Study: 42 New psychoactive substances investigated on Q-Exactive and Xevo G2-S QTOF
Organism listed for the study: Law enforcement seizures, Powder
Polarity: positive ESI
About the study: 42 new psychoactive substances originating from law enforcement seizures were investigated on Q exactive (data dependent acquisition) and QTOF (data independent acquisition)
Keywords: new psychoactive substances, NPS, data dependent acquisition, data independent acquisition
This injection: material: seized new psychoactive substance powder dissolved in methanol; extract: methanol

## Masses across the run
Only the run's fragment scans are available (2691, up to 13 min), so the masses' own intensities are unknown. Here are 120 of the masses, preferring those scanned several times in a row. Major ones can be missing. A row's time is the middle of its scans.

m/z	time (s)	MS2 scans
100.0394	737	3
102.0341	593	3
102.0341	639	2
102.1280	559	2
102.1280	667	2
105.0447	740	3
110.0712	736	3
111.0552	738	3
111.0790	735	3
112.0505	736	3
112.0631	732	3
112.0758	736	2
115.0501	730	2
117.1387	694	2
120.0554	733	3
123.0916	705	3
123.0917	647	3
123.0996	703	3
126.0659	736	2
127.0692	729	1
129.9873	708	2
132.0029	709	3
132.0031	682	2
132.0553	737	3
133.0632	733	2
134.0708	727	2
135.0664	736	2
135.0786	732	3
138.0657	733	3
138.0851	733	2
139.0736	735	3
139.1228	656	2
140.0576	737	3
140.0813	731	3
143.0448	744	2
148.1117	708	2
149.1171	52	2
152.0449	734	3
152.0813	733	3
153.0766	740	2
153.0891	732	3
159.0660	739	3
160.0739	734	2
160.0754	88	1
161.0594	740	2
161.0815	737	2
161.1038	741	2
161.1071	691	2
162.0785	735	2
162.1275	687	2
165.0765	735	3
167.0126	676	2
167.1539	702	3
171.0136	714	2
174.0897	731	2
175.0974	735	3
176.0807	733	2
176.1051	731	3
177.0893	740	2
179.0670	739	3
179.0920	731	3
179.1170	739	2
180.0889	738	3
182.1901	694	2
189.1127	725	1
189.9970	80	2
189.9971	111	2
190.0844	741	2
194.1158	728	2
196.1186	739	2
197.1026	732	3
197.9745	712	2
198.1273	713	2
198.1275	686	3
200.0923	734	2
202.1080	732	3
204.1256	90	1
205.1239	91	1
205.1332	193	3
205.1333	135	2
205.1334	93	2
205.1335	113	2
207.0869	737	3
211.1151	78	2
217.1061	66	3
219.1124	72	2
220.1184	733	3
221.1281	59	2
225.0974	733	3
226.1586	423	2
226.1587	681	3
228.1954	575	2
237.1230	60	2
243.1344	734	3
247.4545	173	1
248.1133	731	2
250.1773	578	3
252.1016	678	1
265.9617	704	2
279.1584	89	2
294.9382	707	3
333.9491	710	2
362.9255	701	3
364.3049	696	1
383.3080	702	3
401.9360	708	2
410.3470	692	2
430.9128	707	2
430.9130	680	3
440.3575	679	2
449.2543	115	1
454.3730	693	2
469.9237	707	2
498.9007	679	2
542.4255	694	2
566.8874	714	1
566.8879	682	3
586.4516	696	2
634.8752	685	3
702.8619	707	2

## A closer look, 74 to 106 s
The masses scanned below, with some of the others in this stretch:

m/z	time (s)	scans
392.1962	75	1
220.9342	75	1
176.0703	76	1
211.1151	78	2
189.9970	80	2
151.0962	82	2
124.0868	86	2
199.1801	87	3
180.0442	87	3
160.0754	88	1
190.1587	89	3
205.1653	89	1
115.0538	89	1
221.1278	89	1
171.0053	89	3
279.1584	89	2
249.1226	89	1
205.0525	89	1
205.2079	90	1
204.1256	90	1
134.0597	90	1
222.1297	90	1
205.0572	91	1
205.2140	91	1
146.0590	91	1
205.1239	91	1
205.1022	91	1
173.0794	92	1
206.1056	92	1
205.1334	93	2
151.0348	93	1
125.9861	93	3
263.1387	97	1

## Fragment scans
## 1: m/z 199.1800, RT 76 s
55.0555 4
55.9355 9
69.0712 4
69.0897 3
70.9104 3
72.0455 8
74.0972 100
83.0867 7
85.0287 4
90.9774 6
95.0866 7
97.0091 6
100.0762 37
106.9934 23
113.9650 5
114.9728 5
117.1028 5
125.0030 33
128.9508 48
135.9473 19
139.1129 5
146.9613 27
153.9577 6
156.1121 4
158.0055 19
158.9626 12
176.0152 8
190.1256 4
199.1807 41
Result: C11H23N2O+; most likely C11H22N2O as [M+H]+. No structure assigned. Much of the strong signal is not assigned to this ion.

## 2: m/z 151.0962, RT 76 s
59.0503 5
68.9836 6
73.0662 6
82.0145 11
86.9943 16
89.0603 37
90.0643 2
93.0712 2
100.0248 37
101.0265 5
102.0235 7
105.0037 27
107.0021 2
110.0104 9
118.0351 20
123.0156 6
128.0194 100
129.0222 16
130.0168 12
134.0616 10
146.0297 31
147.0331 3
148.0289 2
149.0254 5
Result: Ion formula C6H15O4+; adduct and structure open. Much of the strong signal is not assigned to this ion.

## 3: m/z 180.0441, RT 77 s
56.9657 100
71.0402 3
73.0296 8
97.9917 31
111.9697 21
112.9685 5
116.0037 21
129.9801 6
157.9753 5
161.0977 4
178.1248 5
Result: Likely calcium adduct ion: CaC6H10N3O+.

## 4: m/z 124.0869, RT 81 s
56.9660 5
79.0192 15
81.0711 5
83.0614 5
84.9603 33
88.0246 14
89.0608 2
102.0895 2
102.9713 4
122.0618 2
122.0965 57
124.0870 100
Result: Small ions: 83.0614 C4H7N2+, 81.0711 C6H9+.

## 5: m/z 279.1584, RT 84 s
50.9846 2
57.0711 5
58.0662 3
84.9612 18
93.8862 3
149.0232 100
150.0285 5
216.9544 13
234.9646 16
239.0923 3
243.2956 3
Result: C16H23O4+; most likely C16H22O4 as [M+H]+. No structure assigned. Class: Benzene and substituted derivatives.
Fragment ions:
  149.0232 = C8H5O3+
  57.0711 = C4H9+

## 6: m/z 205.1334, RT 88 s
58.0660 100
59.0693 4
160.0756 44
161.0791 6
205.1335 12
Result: [M+H]+ of C12H16N2O; a weak lead is Bufotenine, CN(C)CCc1c[nH]c2ccc(O)cc12 or something close to it. Class: Indoles and derivatives.
Ranked candidates for C12H16N2O [M+H]+:
  18% Bufotenine, CN(C)CCc1c[nH]c2ccc(O)cc12
  4% 2-[2-(dimethylamino)ethyl]-1H-indol-4-ol, CN(C)CCc1cc2c(O)cccc2[nH]1
  4% Psilocin, CN(C)CCc1c[nH]c2cccc(O)c12
  74% other
Fragment ions:
  205.1335 = C12H17N2O+ precursor
  160.0756 = C10H10NO+ (loss of C2H7N)
  58.0660 = C3H8N+

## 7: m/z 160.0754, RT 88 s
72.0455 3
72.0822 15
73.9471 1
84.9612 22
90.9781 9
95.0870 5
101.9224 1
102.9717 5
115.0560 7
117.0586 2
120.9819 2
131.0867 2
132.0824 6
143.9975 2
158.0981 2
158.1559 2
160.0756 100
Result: Best ion formula, uncertain: C10H10NO+. May be an in-source fragment.

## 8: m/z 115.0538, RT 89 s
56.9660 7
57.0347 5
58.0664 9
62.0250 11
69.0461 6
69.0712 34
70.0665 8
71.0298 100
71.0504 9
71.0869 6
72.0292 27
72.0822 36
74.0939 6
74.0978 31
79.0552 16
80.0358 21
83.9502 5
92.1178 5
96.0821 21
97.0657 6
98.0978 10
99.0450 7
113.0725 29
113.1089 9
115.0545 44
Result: Small ions: 79.0552 C6H7+.

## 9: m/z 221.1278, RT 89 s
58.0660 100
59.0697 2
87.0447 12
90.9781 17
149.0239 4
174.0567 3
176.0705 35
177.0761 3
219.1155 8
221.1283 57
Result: C12H17N2O2+; most likely C12H16N2O2 as [M+H]+. No structure assigned. Class: Indoles and derivatives.
Ranked candidates for C12H16N2O2 [M+H]+:
  12% 3-[2-(dimethylamino)ethyl]-1H-indole-5,7-diol, CN(C)CCc1c[nH]c2c(O)cc(O)cc12
  6% 3-[2-(dimethylamino)ethyl]-1H-indole-4,7-diol, CN(C)CCc1c[nH]c2c(O)ccc(O)c12
  82% other
Fragment ions:
  221.1283 = C12H17N2O2+ precursor
  176.0705 = C10H10NO2+ (loss of C2H7N)
  87.0447 = C4H7O2+
  58.0660 = C3H8N+

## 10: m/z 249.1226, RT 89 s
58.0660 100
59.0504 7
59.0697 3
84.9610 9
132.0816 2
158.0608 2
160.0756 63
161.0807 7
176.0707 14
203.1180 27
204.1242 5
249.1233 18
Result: C13H17N2O3+; most likely C13H16N2O3 as [M+H]+. No structure assigned.
Fragment ions:
  249.1233 = C13H17N2O3+ precursor
  203.1180 = C12H15N2O+ (loss of CH2O2)
  176.0707 = C10H10NO2+ (loss of C3H7NO)
  160.0756 = C10H10NO+ (loss of C3H7NO2)
  59.0504 = C3H7O+
  58.0660 = C3H8N+

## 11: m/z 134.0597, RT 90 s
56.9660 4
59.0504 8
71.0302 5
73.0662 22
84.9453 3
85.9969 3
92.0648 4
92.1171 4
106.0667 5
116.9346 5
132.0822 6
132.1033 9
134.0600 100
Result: Best ion formula, uncertain: C8H8NO+.

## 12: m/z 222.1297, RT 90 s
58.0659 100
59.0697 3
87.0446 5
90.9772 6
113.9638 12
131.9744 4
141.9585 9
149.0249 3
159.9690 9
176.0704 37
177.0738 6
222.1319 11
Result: C12H17N2O2+; most likely C12H16N2O2 as [M+H]+. No structure assigned. What was isolated is the M+1 isotope of that ion.

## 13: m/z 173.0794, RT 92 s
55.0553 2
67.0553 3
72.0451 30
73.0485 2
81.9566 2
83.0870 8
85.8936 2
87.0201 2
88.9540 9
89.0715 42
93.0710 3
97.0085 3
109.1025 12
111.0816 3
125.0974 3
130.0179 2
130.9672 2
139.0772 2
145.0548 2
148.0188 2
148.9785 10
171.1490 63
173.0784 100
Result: Unassigned.

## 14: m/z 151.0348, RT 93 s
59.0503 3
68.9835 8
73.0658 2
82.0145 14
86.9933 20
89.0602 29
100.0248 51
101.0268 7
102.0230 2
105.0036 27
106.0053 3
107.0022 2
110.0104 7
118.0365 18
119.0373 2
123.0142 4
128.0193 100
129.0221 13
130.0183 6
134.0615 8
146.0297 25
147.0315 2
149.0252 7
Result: Likely magnesium adduct ion: MgC5H7N2O2+.

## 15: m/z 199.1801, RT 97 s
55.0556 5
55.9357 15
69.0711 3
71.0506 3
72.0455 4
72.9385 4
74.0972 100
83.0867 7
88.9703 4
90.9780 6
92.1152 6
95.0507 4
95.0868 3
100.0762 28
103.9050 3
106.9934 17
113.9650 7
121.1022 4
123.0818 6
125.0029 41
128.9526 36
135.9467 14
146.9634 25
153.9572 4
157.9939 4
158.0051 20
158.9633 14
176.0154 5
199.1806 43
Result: C11H23N2O+; most likely C11H22N2O as [M+H]+. No structure assigned. Much of the strong signal is not assigned to this ion.

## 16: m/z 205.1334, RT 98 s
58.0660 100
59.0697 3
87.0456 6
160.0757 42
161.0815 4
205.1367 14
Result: C12H17N2O+; most likely C12H16N2O as [M+H]+. No structure assigned. Class: Indoles and derivatives.
Fragment ions:
  205.1367 = C12H17N2O+ precursor
  160.0757 = C10H10NO+ (loss of C2H7N)
  58.0660 = C3H8N+

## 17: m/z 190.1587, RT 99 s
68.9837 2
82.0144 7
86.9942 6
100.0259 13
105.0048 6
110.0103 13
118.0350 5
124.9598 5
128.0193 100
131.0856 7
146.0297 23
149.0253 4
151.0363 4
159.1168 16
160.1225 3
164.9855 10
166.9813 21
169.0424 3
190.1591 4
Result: Ion formula C13H20N+; adduct and structure open. Much of the strong signal is not assigned to this ion.

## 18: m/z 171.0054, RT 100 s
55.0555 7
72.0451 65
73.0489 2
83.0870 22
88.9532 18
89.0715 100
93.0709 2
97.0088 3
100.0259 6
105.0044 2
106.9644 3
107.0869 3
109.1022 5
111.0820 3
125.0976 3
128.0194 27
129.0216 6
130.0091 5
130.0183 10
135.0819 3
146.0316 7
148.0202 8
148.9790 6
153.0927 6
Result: No annotation.

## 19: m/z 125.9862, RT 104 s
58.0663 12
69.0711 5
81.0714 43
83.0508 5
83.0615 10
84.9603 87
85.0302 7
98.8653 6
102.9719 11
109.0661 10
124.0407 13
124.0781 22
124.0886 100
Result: Not annotated.

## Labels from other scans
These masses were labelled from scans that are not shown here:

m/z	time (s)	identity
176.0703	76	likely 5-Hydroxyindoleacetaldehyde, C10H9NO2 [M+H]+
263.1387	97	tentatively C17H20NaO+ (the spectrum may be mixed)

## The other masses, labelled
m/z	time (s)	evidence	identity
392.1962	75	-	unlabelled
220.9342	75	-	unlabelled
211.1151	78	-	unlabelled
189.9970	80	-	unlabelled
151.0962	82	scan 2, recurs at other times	probably C6H15O4+ (the spectrum may be mixed) (perhaps background, or a peak's tail)
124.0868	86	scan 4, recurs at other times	unlabelled (perhaps background, or a peak's tail)
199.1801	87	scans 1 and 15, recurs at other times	probably C11H22N2O [M+H]+ (the spectrum may be mixed) (perhaps background, or a peak's tail)
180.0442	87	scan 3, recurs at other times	probably a calcium adduct ion (perhaps background, or a peak's tail)
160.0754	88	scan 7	tentatively C10H10NO+
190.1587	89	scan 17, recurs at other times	probably C13H20N+ (the spectrum may be mixed) (perhaps background, or a peak's tail)
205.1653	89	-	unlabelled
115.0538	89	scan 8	unlabelled
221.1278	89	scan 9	probably C12H16N2O2 [M+H]+
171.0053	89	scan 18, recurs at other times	unlabelled (perhaps background, or a peak's tail)
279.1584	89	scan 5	probably C16H22O4 [M+H]+
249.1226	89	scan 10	probably C13H16N2O3 [M+H]+
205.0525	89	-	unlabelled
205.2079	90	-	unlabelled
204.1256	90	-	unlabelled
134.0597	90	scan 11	tentatively C8H8NO+
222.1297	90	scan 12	perhaps an isotope peak of C12H17N2O2+
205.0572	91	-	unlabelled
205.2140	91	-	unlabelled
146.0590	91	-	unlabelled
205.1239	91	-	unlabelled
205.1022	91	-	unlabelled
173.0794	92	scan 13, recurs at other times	unlabelled (perhaps background, or a peak's tail)
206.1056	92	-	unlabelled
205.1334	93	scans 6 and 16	tentatively Bufotenine or an isomer, C12H16N2O [M+H]+
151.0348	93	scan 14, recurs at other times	probably a magnesium adduct ion (perhaps background, or a peak's tail)
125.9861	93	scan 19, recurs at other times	unlabelled (perhaps background, or a peak's tail)